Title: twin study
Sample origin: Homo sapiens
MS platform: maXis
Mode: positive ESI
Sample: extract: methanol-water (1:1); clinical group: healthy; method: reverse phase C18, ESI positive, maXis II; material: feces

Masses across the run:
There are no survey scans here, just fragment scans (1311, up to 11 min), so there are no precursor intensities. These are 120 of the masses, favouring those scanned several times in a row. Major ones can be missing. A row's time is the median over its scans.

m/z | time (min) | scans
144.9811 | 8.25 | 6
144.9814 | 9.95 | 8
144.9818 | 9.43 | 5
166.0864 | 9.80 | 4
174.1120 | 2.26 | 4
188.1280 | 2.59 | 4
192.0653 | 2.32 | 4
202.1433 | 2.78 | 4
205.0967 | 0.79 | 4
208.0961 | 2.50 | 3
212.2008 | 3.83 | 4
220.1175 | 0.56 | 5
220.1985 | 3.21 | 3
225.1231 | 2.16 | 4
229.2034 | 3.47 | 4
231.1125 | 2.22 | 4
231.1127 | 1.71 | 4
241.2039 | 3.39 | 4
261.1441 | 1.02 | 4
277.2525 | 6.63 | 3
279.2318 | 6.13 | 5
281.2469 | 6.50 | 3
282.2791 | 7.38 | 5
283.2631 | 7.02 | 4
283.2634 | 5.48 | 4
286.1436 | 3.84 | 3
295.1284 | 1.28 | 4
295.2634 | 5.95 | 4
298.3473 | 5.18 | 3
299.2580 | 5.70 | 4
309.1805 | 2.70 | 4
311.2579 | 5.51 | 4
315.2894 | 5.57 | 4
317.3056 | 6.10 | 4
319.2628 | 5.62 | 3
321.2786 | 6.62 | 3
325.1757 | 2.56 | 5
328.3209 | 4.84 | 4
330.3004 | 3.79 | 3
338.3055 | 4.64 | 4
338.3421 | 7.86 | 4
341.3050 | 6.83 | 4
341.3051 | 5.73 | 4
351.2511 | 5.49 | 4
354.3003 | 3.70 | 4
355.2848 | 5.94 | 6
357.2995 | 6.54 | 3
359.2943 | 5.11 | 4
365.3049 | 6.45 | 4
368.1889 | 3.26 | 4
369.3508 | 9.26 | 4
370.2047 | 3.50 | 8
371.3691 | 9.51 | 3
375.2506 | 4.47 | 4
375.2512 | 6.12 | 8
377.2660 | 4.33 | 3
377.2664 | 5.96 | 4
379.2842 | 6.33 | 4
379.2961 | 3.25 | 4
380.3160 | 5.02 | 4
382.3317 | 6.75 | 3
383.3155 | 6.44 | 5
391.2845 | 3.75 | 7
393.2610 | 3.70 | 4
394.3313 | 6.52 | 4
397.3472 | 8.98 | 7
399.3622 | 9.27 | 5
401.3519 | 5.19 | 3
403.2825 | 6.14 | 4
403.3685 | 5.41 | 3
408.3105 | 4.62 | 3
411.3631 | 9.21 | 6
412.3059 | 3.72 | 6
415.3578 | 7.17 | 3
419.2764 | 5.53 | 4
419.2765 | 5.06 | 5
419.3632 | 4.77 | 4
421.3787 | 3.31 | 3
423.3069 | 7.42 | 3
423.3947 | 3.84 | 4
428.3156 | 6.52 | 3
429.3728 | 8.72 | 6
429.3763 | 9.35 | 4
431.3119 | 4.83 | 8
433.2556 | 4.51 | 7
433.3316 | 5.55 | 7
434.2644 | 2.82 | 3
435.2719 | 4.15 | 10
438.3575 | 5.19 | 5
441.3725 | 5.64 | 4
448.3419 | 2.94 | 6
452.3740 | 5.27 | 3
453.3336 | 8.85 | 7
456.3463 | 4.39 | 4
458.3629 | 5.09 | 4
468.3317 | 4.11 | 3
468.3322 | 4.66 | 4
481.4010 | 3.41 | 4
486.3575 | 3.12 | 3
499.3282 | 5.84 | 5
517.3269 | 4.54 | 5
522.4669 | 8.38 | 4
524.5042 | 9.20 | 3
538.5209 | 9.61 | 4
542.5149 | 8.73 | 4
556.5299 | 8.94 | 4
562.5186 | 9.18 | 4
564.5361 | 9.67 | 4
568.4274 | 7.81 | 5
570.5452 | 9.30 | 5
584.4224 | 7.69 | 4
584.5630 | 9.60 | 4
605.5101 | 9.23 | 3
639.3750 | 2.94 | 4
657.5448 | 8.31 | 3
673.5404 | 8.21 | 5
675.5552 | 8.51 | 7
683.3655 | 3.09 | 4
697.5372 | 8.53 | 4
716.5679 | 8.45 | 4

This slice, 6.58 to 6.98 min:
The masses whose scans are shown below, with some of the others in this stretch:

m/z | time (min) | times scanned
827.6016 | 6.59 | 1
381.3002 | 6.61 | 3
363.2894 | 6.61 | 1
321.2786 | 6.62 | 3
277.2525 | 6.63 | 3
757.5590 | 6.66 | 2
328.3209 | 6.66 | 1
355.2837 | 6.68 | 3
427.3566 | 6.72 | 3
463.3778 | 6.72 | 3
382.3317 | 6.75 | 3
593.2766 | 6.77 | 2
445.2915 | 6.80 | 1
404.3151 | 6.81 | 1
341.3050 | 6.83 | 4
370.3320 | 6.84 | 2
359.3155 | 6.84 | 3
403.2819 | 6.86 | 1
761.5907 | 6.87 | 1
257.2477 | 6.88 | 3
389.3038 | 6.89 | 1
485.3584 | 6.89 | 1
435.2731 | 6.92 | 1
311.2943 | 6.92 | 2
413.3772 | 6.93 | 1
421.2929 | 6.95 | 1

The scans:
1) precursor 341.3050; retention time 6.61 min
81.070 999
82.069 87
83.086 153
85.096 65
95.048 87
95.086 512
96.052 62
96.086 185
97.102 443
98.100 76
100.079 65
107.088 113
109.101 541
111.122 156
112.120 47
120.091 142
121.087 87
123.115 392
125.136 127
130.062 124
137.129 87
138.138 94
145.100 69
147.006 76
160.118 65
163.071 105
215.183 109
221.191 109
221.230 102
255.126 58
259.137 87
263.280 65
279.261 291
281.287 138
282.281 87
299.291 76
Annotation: C21H41O3+; most likely C21H40O3 as [M+H]+. No structure assigned.
Assigned peaks: m/z 81.070 C6H9+; m/z 83.086 C6H11+; m/z 95.048 C6H7O+; m/z 95.086 C7H11+; m/z 97.102 C7H13+; m/z 109.101 C8H13+; m/z 123.115 C9H15+; m/z 145.100 C11H13+

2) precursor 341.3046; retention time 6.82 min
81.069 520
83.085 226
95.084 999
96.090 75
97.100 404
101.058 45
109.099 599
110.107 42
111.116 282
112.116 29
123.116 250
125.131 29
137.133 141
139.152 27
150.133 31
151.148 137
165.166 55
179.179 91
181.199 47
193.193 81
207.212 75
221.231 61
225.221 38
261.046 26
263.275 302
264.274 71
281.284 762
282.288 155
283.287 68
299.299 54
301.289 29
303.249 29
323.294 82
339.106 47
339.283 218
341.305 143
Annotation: The ion is C21H41O3+.
Assigned peaks: m/z 81.069 C6H9+; m/z 83.085 C6H11+; m/z 95.084 C7H11+; m/z 97.100 C7H13+; m/z 111.116 C8H15+; m/z 123.116 C9H15+; m/z 151.148 C11H19+; m/z 179.179 C13H23+; m/z 193.193 C14H25+; m/z 281.284 C19H37O+ (loss of C2H4O2); m/z 323.294 C21H39O2+ (loss of H2O); m/z 341.305 C21H41O3+ precursor

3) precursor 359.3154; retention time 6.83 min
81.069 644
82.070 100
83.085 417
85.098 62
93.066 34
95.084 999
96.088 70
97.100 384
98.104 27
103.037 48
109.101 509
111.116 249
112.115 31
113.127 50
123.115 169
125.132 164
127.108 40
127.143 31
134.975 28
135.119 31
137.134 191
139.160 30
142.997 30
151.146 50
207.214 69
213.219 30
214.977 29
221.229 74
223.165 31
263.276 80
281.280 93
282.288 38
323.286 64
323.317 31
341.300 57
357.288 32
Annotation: The ion is C21H43O4+. This scan alone may not settle the call.
Assigned peaks: m/z 81.069 C6H9+; m/z 83.085 C6H11+; m/z 97.100 C7H13+; m/z 103.037 C4H7O3+; m/z 109.101 C8H13+; m/z 111.116 C8H15+; m/z 123.115 C9H15+; m/z 125.132 C9H17+

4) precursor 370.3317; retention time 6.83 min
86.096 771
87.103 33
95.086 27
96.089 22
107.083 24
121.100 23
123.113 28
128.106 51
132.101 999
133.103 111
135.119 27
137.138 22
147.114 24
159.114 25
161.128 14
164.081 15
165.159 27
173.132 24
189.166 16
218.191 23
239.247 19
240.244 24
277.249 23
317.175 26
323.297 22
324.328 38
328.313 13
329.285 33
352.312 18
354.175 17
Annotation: C22H44NO3+; most likely C22H43NO3 as [M+H]+. No structure assigned. Class: Carboxylic acids and derivatives.
Assigned peaks: m/z 86.096 C5H12N+; m/z 128.106 C7H14NO+; m/z 132.101 C6H14NO2+

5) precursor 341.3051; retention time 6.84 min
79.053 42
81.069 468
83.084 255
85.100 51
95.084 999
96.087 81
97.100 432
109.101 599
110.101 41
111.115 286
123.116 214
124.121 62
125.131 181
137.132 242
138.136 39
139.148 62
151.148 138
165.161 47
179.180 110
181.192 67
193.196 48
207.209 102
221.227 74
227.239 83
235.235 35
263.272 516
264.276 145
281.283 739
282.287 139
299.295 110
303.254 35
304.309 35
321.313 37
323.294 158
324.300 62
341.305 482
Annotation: The ion is C21H41O3+.
Assigned peaks: m/z 79.053 C6H7+; m/z 81.069 C6H9+; m/z 95.084 C7H11+; m/z 97.100 C7H13+; m/z 109.101 C8H13+; m/z 111.115 C8H15+; m/z 123.116 C9H15+; m/z 125.131 C9H17+; m/z 137.132 C10H17+; m/z 139.148 C10H19+; m/z 151.148 C11H19+; m/z 179.180 C13H23+; m/z 207.209 C15H27+; m/z 221.227 C16H29+; m/z 263.272 C19H35+ (loss of C2H6O3); m/z 281.283 C19H37O+ (loss of C2H4O2); m/z 299.295 C19H39O2+ (loss of C2H2O); m/z 323.294 C21H39O2+ (loss of H2O); m/z 341.305 C21H41O3+ precursor

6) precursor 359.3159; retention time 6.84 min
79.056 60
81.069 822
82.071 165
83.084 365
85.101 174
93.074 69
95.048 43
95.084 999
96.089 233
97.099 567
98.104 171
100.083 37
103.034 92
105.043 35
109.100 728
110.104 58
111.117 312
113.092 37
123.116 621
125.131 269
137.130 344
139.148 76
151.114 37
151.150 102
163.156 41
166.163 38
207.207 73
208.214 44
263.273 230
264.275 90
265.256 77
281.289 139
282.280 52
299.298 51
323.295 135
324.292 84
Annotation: C21H43O4+; most likely C21H42O4 as [M+H]+. No structure assigned.
Chance of each structure for C21H42O4 [M+H]+: CCCCCCCCCCCCCCCC(O)CC(O)COC(C)=O (in silico), p=15%; other, p=85%
Assigned peaks: m/z 81.069 C6H9+; m/z 83.084 C6H11+; m/z 85.101 C6H13+; m/z 95.048 C6H7O+; m/z 95.084 C7H11+; m/z 109.100 C8H13+; m/z 111.117 C8H15+; m/z 123.116 C9H15+; m/z 125.131 C9H17+; m/z 139.148 C10H19+; m/z 263.273 C19H35+; m/z 323.295 C21H39O2+ (loss of 2 H2O)

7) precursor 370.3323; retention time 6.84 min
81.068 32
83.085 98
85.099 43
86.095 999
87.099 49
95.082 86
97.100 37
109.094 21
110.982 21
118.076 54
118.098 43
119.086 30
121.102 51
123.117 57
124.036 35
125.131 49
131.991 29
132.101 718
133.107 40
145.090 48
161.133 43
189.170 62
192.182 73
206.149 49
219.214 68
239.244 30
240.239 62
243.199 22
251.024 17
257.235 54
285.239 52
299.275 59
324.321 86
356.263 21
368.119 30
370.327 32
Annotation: C22H44NO3+; most likely C22H43NO3 as [M+H]+. No structure assigned. Class: Carboxylic acids and derivatives.
Assigned peaks: m/z 83.085 C6H11+; m/z 86.095 C5H12N+; m/z 121.102 C9H13+; m/z 123.117 C9H15+; m/z 125.131 C9H17+; m/z 132.101 C6H14NO2+; m/z 161.133 C12H17+; m/z 285.239 C17H33O3+ (loss of C5H11N); m/z 370.327 C22H44NO3+ precursor

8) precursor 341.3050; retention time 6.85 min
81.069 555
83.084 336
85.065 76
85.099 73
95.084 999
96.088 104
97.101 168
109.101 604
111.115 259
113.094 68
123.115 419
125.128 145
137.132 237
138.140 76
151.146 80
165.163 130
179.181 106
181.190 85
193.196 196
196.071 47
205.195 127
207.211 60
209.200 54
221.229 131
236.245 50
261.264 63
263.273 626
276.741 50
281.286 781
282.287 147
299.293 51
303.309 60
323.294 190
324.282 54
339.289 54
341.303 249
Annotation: Appears at about the same time as scan 6, and the two masses fit one molecule, C21H42O4, as [M+H]+ there and [M+H-H2O]+ here. So this ion is probably C21H41O3+.
Assigned peaks: m/z 81.069 C6H9+; m/z 85.065 C5H9O+; m/z 95.084 C7H11+; m/z 97.101 C7H13+; m/z 109.101 C8H13+; m/z 111.115 C8H15+; m/z 123.115 C9H15+; m/z 137.132 C10H17+; m/z 165.163 C12H21+; m/z 207.211 C15H27+; m/z 263.273 C19H35+ (loss of C2H6O3); m/z 299.293 C19H39O2+ (loss of C2H2O); m/z 323.294 C21H39O2+ (loss of H2O); m/z 341.303 C21H41O3+ precursor

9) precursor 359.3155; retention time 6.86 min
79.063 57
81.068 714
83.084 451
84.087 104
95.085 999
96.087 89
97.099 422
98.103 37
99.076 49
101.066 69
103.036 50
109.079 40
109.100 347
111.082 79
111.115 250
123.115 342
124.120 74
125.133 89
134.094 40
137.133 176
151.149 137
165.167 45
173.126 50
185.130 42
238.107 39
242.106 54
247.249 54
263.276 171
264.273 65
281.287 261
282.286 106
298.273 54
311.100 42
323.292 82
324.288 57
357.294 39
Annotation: The ion is C21H43O4+. This scan alone may not settle the call.
Assigned peaks: m/z 83.084 C6H11+; m/z 95.085 C7H11+; m/z 109.100 C8H13+; m/z 111.115 C8H15+; m/z 123.115 C9H15+; m/z 137.133 C10H17+; m/z 151.149 C11H19+; m/z 323.292 C21H39O2+ (loss of 2 H2O)

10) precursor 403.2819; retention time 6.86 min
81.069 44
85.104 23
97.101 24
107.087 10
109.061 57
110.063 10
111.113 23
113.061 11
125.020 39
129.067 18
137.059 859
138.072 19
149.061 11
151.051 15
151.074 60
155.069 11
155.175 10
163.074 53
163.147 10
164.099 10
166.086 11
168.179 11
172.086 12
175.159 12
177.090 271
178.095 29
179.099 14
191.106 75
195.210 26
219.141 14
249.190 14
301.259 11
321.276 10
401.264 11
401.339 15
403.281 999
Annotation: Comes out with scan 6, and together they fit one molecule, C21H42O4, as [M+H]+ there and [M+2Na-H]+ here. Without that clue: Best ion formula, uncertain: C23H40NaO4+. This scan alone may not settle the call.
Chance of each structure for C23H40O4 [M+Na]+: [(5E,12Z)-2-hydroxy-4-oxohenicosa-5,12-dienyl] acetate, CCCCCCCCC=CCCCCCC=CC(=O)CC(O)COC(C)=O, p=14%; other, p=86%
Assigned peaks: m/z 81.069 C6H9+; m/z 109.061 C5H10NaO+; m/z 125.020 C4H6NaO3+; m/z 137.059 C8H9O2+; m/z 151.074 C9H11O2+; m/z 163.074 C10H11O2+; m/z 177.090 C11H13O2+; m/z 191.106 C12H15O2+; m/z 403.281 C23H40NaO4+ precursor

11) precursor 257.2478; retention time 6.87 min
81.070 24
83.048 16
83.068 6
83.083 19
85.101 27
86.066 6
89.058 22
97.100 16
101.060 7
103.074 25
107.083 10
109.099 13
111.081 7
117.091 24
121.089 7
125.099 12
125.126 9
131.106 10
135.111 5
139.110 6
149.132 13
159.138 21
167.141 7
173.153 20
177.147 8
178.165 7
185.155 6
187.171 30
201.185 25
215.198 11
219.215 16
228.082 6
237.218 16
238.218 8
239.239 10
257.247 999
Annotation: C16H33O2+; most likely C16H32O2 as [M+H]+. No structure assigned.

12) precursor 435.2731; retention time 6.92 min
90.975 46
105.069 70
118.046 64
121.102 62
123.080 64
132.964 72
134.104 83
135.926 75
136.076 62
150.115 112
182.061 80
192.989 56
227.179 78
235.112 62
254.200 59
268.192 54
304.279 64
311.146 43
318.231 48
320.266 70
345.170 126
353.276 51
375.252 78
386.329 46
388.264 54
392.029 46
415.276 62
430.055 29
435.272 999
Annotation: Best ion formula, uncertain: C23H40NaO6+. This scan alone may not settle the call.

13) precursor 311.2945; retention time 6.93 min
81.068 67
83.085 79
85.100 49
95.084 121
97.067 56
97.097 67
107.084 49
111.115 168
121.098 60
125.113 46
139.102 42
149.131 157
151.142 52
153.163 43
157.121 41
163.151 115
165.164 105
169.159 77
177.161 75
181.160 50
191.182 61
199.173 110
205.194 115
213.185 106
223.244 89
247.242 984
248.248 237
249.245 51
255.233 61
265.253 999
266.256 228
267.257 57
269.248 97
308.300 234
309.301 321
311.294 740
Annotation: Tentatively the lipid FA 18:1 ethyl ester (C20H38O2, [M+H]+).
Assigned peaks: m/z 83.085 C6H11+; m/z 85.100 C6H13+; m/z 95.084 C7H11+; m/z 153.163 C11H21+; m/z 157.121 C9H17O2+; m/z 165.164 C12H21+; m/z 169.159 C11H21O+; m/z 213.185 C13H25O2+ (loss of C7H14); m/z 247.242 C18H31+; m/z 265.253 C18H33O+ (loss of C2H6O); m/z 269.248 C17H33O2+ (loss of C3H6); m/z 311.294 C20H39O2+ precursor

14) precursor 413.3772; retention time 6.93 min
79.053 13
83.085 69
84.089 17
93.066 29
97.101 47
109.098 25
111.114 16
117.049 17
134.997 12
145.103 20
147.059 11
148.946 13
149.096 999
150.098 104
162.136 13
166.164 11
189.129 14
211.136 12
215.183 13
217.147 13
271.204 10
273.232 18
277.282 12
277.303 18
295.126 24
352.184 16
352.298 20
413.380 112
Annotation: Best ion formula, uncertain: C29H49O+. This scan alone may not settle the call.
Assigned peaks: m/z 83.085 C6H11+; m/z 97.101 C7H13+; m/z 149.096 C10H13O+; m/z 413.380 C29H49O+ precursor

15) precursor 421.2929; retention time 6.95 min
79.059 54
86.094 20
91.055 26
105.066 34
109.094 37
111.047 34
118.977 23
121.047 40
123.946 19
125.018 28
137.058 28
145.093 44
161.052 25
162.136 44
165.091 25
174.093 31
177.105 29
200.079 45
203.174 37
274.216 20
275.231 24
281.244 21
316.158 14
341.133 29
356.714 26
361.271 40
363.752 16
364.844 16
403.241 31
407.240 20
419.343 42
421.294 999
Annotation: Best ion formula, uncertain: C25H41O5+. This ion alone may not settle the call.

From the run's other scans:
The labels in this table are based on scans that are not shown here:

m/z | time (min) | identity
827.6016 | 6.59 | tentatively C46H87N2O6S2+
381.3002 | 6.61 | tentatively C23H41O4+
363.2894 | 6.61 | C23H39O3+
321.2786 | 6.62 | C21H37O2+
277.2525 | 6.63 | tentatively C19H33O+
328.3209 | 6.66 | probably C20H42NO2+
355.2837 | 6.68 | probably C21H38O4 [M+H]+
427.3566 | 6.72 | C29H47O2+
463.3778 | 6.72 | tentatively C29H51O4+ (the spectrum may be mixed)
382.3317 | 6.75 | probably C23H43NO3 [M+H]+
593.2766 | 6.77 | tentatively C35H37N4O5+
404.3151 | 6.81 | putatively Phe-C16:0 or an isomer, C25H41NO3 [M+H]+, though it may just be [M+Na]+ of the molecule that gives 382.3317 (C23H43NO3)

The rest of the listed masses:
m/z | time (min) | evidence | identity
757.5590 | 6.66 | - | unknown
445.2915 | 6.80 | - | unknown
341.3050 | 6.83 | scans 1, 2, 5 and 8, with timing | probably [M+H-H2O]+ of the molecule that gives 359.3155 (C21H42O4)
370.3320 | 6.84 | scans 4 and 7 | probably C22H43NO3 [M+H]+
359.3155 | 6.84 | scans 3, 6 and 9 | probably C21H42O4 [M+H]+
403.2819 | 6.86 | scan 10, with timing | tentatively C23H40NaO4+, though it may just be [M+2Na-H]+ of the molecule that gives 359.3155 (C21H42O4)
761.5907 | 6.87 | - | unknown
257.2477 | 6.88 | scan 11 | probably C16H32O2 [M+H]+
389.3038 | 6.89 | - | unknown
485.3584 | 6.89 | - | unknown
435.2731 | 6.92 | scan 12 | tentatively C23H40NaO6+
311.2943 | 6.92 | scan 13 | tentatively FA 18:1 ethyl ester, C20H38O2 [M+H]+
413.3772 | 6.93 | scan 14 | tentatively C29H49O+
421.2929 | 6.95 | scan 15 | tentatively C25H41O5+

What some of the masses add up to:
- At 6.84 min, 2 masses probably come from one molecule, C21H42O4: 359.3155 [M+H]+ and 341.3050 [M+H-H2O]+.